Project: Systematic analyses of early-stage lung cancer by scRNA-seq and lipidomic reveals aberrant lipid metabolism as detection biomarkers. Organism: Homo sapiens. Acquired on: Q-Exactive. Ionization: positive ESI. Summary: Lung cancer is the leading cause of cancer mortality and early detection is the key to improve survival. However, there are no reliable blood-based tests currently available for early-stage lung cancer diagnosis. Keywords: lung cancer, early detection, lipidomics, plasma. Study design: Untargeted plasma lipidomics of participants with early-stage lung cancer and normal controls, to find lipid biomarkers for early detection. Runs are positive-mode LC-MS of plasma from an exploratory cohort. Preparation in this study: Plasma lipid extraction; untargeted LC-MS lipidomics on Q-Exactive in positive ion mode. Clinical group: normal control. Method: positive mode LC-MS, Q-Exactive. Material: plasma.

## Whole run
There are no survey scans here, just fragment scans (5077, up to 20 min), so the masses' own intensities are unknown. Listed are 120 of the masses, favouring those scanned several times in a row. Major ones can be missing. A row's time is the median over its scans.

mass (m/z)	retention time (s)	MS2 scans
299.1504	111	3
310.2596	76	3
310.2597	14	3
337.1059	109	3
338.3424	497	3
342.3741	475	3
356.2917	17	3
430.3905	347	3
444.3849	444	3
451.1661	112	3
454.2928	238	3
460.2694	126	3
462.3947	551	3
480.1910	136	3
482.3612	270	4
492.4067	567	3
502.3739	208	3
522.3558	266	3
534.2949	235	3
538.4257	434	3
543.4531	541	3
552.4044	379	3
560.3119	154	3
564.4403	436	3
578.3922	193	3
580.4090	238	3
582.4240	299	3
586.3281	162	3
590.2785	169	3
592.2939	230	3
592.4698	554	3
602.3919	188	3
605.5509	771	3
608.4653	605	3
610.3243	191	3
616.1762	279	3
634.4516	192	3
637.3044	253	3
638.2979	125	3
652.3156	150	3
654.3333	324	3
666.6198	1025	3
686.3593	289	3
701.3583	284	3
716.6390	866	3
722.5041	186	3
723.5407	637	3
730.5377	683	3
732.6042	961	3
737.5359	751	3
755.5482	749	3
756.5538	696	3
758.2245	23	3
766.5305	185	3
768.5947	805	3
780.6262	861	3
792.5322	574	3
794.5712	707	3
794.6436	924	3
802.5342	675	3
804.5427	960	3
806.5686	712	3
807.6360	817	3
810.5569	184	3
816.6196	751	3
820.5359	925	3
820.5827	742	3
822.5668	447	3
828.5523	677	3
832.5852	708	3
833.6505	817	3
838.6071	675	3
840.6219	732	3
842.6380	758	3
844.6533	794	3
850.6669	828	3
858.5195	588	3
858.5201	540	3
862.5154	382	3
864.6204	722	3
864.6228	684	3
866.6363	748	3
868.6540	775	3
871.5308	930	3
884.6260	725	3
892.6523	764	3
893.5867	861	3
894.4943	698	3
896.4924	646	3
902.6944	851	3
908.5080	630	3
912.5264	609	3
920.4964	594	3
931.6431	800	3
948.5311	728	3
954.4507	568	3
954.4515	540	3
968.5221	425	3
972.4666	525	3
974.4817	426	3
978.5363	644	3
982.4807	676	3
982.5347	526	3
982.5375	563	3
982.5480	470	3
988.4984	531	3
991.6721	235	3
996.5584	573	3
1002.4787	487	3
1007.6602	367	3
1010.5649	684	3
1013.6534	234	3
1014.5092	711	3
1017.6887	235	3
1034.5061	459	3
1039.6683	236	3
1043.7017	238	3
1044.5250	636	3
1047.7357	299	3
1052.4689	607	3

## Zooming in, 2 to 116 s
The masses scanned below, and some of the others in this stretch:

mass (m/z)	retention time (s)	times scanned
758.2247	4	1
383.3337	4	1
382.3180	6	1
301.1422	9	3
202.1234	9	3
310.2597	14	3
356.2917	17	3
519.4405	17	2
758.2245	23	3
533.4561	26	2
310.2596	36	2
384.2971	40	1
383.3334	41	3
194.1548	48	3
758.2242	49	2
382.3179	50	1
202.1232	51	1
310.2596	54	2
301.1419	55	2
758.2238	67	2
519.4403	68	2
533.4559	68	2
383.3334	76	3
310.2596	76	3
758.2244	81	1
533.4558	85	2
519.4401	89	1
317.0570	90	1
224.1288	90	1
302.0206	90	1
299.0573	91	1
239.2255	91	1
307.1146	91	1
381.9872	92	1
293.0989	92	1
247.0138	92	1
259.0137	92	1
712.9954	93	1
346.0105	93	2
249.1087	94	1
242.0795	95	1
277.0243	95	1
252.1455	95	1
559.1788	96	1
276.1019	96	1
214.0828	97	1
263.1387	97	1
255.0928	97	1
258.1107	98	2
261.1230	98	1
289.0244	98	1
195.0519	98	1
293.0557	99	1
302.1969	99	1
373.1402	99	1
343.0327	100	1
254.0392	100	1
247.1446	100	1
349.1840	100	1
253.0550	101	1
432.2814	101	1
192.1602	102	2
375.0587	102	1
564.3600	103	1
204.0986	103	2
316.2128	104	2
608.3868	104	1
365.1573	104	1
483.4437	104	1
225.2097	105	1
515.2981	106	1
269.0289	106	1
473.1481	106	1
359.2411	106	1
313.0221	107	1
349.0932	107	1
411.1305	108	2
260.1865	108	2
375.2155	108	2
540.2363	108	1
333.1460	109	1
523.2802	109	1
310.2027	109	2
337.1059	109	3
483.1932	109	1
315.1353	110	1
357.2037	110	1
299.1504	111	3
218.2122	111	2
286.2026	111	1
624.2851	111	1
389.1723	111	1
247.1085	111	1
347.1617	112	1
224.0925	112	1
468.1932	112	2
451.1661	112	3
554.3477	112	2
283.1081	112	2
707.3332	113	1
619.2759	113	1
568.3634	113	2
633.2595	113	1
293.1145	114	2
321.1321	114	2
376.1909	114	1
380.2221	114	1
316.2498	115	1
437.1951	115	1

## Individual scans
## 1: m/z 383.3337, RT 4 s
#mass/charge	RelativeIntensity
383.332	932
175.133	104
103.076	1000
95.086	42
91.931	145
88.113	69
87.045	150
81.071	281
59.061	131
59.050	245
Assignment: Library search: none. Formula: undetermined. By mass alone: 88.113 C5H14N+, 87.045 C4H7O2+, 81.071 C6H9+, 59.061 C2H7N2+, 59.050 C3H7O+.

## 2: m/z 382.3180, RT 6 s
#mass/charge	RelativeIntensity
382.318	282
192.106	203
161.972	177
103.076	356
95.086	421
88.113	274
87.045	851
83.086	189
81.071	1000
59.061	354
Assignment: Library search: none. Candidate ion formulas, none certain: C20H40N5O2+ 0.13. By mass alone: 95.086 C7H11+, 88.113 C5H14N+, 87.045 C4H7O2+, 83.086 C6H11+, 81.071 C6H9+, 59.061 C2H7N2+.

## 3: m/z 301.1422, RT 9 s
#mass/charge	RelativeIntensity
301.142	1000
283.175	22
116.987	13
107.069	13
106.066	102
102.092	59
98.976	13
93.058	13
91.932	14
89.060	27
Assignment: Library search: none. Formula: undetermined. By mass alone: 106.066 C7H8N+, 89.060 C4H9O2+.

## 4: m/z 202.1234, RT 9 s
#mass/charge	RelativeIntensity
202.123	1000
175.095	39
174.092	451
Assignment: Tentatively 6-ethoxy-2,4-dimethylquinoline, CCOc1ccc2nc(C)cc(C)c2c1 (C13H15NO, [M+H]+). Confidence 0.67. Class: Quinolines and derivatives.
Peaks: 202.123 = C13H16NO+ (precursor); 174.092 = C11H12NO+ loss of C2H4
Possible structures for C13H15NO [M+H]+ (probability): 6-ethoxy-2,4-dimethylquinoline, CCOc1ccc2nc(C)cc(C)c2c1: 67%; none of these: 33%

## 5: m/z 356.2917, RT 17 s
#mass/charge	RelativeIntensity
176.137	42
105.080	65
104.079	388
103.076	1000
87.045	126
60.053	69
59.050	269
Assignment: C17H40NO6+; most likely C17H36O6 as [M+NH4]+. No structure assigned. The selected precursor is its M+2 isotope peak. Confidence 0.76.

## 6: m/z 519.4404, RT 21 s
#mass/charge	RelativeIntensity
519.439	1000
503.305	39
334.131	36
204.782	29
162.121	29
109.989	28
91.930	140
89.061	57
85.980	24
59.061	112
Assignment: Tentative composition C31H60NaO4+. Another ion of the same compound would help confirm this.

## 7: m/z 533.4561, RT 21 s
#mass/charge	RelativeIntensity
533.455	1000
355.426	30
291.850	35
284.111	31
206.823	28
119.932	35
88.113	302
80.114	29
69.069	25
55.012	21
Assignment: Ion formula C32H62NaO4+; adduct and structure open. Another ion of the same compound would help confirm this.

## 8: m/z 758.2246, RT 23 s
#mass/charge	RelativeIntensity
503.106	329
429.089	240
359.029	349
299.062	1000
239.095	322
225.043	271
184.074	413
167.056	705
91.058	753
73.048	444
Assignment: Likely siloxane background ion. Confidence 0.95.

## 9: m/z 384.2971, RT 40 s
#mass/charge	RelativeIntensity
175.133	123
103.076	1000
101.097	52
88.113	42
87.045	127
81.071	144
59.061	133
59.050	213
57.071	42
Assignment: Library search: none. Candidate ion formulas, none certain: C19H38N5O3+ 0.39. By mass alone: 87.045 C4H7O2+, 81.071 C6H9+, 59.061 C2H7N2+, 59.050 C3H7O+.

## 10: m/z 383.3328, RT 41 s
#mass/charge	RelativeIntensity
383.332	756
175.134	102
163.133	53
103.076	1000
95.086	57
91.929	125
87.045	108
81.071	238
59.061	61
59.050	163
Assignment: Tentative composition C27H43O+. This spectrum alone may not be enough to confirm it. Much of the strong signal is not assigned to this ion.

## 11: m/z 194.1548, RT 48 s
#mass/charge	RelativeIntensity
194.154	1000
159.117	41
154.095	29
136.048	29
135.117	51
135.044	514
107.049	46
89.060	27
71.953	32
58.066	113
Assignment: C12H20NO+; most likely C12H19NO as [M+H]+. No structure assigned.

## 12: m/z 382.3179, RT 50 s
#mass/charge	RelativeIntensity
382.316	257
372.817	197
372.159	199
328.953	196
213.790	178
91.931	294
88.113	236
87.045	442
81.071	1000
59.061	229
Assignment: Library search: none. Candidate ion formulas, none certain: C20H40N5O2+ 0.14. By mass alone: 88.113 C5H14N+, 87.045 C4H7O2+, 81.071 C6H9+, 59.061 C2H7N2+.

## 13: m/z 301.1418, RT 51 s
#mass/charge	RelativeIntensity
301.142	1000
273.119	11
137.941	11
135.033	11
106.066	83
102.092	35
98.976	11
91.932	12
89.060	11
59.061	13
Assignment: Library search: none. Formula: undetermined. By mass alone: 106.066 C7H8N+, 89.060 C4H9O2+, 59.061 C2H7N2+.

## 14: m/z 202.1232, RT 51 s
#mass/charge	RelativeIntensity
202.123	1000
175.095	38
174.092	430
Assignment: Tentatively 6-ethoxy-2,4-dimethylquinoline, CCOc1ccc2nc(C)cc(C)c2c1 (C13H15NO, [M+H]+). Confidence 0.67. Class: Quinolines and derivatives.
Peaks: 202.123 = C13H16NO+ (precursor); 174.092 = C11H12NO+ loss of C2H4
Possible structures for C13H15NO [M+H]+ (probability): 6-ethoxy-2,4-dimethylquinoline, CCOc1ccc2nc(C)cc(C)c2c1: 67%; none of these: 33%

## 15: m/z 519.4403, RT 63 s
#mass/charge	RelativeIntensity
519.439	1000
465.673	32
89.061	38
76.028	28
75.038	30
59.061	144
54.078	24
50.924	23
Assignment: Tentative composition C31H60NaO4+. Another ion of the same compound would help confirm this.

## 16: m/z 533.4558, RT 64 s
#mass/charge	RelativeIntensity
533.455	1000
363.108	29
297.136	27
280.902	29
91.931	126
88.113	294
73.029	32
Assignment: Ion formula C32H62NaO4+; adduct and structure open. Another ion of the same compound would help confirm this.

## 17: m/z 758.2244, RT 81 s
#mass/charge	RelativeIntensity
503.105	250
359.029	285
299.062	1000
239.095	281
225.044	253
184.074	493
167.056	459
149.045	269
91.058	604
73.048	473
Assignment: Likely siloxane background ion. Confidence 0.95.

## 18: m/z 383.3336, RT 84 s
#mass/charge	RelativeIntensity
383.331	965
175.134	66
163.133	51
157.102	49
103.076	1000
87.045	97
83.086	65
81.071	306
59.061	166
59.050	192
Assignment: Tentative composition C27H43O+. This scan alone may not settle the call.

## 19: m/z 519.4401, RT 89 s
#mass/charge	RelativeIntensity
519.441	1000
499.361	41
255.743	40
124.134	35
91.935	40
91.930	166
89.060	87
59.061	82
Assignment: Tentative composition C31H60NaO4+. Another ion of the same compound would help confirm this.

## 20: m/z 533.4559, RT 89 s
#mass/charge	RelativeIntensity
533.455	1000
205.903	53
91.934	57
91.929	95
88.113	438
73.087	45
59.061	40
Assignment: Ion formula C32H62NaO4+; adduct and structure open. Another ion of the same compound would help confirm this.

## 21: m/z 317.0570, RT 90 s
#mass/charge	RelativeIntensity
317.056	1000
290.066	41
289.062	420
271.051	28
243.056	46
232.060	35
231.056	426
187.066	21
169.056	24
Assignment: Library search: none. Candidate ion formulas, none certain: C10H13N4O6S+ 0.09.

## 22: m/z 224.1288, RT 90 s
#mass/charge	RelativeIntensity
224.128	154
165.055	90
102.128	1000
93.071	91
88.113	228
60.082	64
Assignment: Ion formula C12H18NO3+; adduct and structure open. This scan alone may not settle the call.

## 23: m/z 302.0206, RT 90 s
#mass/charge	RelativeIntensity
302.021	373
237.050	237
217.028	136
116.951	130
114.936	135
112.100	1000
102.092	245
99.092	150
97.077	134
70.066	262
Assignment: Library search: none. Formula: undetermined. By mass alone: 99.092 C5H11N2+, 97.077 C5H9N2+, 70.066 C4H8N+.

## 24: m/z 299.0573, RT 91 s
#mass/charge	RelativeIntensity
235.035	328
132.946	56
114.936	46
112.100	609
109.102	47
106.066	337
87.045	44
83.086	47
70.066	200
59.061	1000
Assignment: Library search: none. Formula: undetermined. By mass alone: 106.066 C7H8N+, 70.066 C4H8N+, 59.061 C2H7N2+.

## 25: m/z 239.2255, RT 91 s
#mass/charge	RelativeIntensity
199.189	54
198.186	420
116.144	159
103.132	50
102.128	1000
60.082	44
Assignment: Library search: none. Formula: undetermined. By mass alone: 102.128 C6H16N+.

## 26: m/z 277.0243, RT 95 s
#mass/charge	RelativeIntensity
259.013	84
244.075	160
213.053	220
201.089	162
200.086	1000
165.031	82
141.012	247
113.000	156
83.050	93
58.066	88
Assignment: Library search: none. Formula: undetermined. By mass alone: 58.066 C3H8N+.

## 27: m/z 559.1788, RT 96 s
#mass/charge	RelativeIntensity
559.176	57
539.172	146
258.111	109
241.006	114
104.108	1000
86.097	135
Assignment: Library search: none. Formula: undetermined. By mass alone: 104.108 C5H14NO+, 86.097 C5H12N+.

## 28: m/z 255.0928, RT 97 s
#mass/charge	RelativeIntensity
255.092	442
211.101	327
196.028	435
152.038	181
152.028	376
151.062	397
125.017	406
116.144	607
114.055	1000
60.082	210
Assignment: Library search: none. Formula: undetermined. By mass alone: 114.055 C5H8NO2+, 60.082 C3H10N+.

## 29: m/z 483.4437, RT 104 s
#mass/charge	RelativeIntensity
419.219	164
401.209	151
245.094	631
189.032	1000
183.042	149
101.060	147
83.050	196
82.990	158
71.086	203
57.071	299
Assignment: Tentative composition C30H59O4+.

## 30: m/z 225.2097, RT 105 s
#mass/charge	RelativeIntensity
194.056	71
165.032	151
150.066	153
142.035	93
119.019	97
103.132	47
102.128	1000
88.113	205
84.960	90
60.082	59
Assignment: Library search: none. Formula: undetermined. By mass alone: 102.128 C6H16N+, 88.113 C5H14N+, 60.082 C3H10N+.

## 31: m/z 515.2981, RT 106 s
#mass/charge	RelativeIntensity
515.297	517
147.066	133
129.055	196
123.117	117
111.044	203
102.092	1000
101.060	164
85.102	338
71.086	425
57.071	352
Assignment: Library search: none. Formula: undetermined. By mass alone: 123.117 C9H15+, 85.102 C6H13+, 71.086 C5H11+, 57.071 C4H9+.

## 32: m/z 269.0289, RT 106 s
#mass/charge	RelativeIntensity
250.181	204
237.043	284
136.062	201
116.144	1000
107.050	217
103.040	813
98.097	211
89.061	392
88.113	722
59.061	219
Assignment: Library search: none. Formula: undetermined. By mass alone: 103.040 C4H7O3+, 59.061 C2H7N2+.

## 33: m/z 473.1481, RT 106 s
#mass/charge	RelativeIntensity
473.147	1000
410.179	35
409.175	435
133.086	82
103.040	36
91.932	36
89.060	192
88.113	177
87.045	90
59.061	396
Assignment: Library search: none. Formula: undetermined. By mass alone: 103.040 C4H7O3+, 89.060 C4H9O2+, 88.113 C5H14N+, 87.045 C4H7O2+, 59.061 C2H7N2+.

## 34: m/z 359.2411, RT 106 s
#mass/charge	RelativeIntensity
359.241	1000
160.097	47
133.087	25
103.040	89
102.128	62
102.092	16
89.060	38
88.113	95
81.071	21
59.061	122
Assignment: Ion formula C17H36NaO6+; adduct and structure open. Another ion of the same compound would help confirm this.

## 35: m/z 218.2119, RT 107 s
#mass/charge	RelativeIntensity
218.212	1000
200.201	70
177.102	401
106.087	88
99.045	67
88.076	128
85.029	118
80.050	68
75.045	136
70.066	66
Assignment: C12H28NO2+; most likely C12H27NO2 as [M+H]+. No structure assigned.

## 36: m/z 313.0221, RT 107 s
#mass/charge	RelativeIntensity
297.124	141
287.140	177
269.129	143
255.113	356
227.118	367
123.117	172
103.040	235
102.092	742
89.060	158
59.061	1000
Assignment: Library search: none. Formula: undetermined. By mass alone: 103.040 C4H7O3+, 89.060 C4H9O2+, 59.061 C2H7N2+.

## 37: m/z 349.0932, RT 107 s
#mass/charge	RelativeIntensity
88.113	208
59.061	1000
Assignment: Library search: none. Formula: undetermined. By mass alone: 88.113 C5H14N+, 59.061 C2H7N2+.

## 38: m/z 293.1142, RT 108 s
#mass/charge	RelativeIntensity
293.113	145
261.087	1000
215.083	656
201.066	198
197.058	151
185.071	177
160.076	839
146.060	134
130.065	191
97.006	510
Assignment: Likely calcium adduct ion: CaC11H22N2O3Na+. Confidence 0.67.

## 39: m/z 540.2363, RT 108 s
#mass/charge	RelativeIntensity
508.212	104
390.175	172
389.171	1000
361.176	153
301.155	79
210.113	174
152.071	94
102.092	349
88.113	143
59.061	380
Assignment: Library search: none. Formula: undetermined. Losses from the precursor: CH4O to 508.212. By mass alone: 88.113 C5H14N+, 59.061 C2H7N2+.

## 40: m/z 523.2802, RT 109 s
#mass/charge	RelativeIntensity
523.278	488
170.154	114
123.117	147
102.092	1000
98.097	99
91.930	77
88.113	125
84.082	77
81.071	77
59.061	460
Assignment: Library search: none. Candidate ion formulas, none certain: C30H39N2O6+ 0.09. By mass alone: 123.117 C9H15+, 98.097 C6H12N+, 88.113 C5H14N+, 84.082 C5H10N+, 81.071 C6H9+, 59.061 C2H7N2+.

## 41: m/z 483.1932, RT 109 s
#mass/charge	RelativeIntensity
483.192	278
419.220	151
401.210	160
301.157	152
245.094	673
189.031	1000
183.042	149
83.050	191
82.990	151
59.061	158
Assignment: Likely metal adduct ion. Confidence 0.58.

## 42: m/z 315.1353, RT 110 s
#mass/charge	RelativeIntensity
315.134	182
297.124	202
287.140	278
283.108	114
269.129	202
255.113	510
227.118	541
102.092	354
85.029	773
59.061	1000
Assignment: C17H19N2O4+; most likely C17H18N2O4 as [M+H]+. No structure assigned. Confidence 0.80.
Peaks: 315.134 = C17H19N2O4+ (precursor); 297.124 = C17H17N2O3+ loss of H2O; 287.140 = C16H19N2O3+ loss of CO; 283.108 = C16H15N2O3+ loss of CH4O; 269.129 = C16H17N2O2+ loss of CH2O2; 255.113 = C15H15N2O2+ loss of C2H4O2; 227.118 = C14H15N2O+ loss of C3H4O3; 102.092 = C5H12NO+; 85.029 = C4H5O2+; 59.061 = C2H7N2+

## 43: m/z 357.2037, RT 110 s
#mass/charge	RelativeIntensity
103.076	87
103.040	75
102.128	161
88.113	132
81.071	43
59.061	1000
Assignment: Tentative composition C22H29O4+. Another ion of the same compound would help confirm this. Much of the strong signal is not assigned to this ion.

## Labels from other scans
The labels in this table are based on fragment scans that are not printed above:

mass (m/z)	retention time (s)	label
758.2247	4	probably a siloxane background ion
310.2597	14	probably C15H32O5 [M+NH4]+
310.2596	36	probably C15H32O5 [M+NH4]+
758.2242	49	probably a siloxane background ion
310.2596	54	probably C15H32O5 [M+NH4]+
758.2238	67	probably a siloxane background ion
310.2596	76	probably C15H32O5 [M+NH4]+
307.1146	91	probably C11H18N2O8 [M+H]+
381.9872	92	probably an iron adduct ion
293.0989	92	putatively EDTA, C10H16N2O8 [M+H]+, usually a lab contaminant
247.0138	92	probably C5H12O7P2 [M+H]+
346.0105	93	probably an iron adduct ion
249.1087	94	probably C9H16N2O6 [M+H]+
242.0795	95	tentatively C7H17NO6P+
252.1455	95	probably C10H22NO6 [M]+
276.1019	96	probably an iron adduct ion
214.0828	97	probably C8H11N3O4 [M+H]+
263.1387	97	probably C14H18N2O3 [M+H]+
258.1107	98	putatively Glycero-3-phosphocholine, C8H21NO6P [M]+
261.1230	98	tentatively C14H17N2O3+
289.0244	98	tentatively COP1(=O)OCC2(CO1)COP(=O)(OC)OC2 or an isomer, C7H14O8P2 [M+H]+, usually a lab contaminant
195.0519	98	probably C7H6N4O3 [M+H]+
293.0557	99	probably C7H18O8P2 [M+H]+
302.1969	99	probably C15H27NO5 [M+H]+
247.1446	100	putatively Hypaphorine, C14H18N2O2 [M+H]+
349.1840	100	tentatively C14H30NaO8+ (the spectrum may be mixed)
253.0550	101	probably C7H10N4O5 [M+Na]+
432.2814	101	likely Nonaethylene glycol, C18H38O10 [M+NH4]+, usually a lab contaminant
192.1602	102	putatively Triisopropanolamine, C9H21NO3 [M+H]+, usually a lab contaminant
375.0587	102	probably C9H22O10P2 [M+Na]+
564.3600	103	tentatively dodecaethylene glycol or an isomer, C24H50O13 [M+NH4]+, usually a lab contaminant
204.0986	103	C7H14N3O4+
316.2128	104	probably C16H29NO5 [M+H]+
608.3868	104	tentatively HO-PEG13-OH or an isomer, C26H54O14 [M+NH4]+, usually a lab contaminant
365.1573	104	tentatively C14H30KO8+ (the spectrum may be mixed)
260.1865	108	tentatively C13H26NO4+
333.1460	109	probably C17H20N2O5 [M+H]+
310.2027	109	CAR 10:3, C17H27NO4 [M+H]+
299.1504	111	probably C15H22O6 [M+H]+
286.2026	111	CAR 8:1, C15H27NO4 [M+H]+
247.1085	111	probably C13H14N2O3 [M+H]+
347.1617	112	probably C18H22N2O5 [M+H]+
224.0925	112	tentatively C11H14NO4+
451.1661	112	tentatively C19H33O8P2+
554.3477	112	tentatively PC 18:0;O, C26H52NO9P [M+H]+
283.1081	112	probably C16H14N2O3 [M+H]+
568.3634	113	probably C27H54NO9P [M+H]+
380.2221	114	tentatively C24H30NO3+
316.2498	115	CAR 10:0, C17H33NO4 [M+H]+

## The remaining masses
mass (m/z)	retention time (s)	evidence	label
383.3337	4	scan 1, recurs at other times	no label (perhaps background, or a peak's tail)
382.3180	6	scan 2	no label
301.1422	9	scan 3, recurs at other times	no label (perhaps background, or a peak's tail)
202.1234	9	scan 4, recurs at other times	tentatively 6-ethoxy-2,4-dimethylquinoline, C13H15NO [M+H]+ (perhaps background, or a peak's tail)
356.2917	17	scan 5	perhaps an isotope peak of C17H40NO6+
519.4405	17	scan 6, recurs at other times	tentatively C31H60NaO4+ (perhaps background, or a peak's tail)
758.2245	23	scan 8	probably a siloxane background ion
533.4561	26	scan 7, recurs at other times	probably C32H62NaO4+ (perhaps background, or a peak's tail)
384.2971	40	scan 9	no label
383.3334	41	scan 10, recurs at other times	tentatively C27H43O+ (the spectrum may be mixed) (perhaps background, or a peak's tail)
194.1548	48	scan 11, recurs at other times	probably C12H19NO [M+H]+ (perhaps background, or a peak's tail)
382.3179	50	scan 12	no label
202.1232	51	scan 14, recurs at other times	tentatively 6-ethoxy-2,4-dimethylquinoline, C13H15NO [M+H]+ (perhaps background, or a peak's tail)
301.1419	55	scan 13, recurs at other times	no label (perhaps background, or a peak's tail)
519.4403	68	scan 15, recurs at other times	tentatively C31H60NaO4+ (perhaps background, or a peak's tail)
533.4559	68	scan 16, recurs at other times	probably C32H62NaO4+ (perhaps background, or a peak's tail)
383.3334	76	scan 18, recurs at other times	tentatively C27H43O+ (perhaps background, or a peak's tail)
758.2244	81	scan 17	probably a siloxane background ion
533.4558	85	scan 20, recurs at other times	probably C32H62NaO4+ (perhaps background, or a peak's tail)
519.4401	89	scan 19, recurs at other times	tentatively C31H60NaO4+ (perhaps background, or a peak's tail)
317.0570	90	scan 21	no label
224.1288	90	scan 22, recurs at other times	probably C12H18NO3+ (perhaps background, or a peak's tail)
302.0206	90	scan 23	no label
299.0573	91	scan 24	no label
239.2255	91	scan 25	no label
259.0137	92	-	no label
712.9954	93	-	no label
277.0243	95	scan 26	no label
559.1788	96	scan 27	no label
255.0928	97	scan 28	no label
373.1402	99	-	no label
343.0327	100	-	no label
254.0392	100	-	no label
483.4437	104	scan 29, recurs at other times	tentatively C30H59O4+ (perhaps background, or a peak's tail)
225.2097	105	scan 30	no label
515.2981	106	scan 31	no label
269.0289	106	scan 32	no label
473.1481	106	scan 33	no label
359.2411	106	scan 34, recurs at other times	probably C17H36NaO6+ (perhaps background, or a peak's tail)
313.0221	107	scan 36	no label
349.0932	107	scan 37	no label
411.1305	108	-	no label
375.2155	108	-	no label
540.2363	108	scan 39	no label
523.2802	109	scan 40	no label
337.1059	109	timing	probably [M+K]+ of the molecule that gives 299.1504 (C15H22O6)
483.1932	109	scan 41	probably a metal adduct ion
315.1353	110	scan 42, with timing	probably [M+H-H2O]+ of the molecule that gives 333.1460 (C17H20N2O5)
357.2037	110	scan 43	tentatively C22H29O4+ (the spectrum may be mixed)
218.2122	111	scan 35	probably C12H27NO2 [M+H]+
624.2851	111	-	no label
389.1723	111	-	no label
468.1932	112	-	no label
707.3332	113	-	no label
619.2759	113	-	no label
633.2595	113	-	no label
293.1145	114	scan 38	probably a calcium adduct ion
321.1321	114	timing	probably [M+Na]+ of the molecule that gives 299.1504 (C15H22O6)
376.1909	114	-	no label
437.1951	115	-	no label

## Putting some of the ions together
- At 109 s, 2 masses probably come from one molecule, C17H20N2O5: 333.1460 [M+H]+ and 315.1353 [M+H-H2O]+.
- At 111 s, 3 masses probably come from one molecule, C15H22O6: 299.1504 [M+H]+, 321.1321 [M+Na]+ and 337.1059 [M+K]+.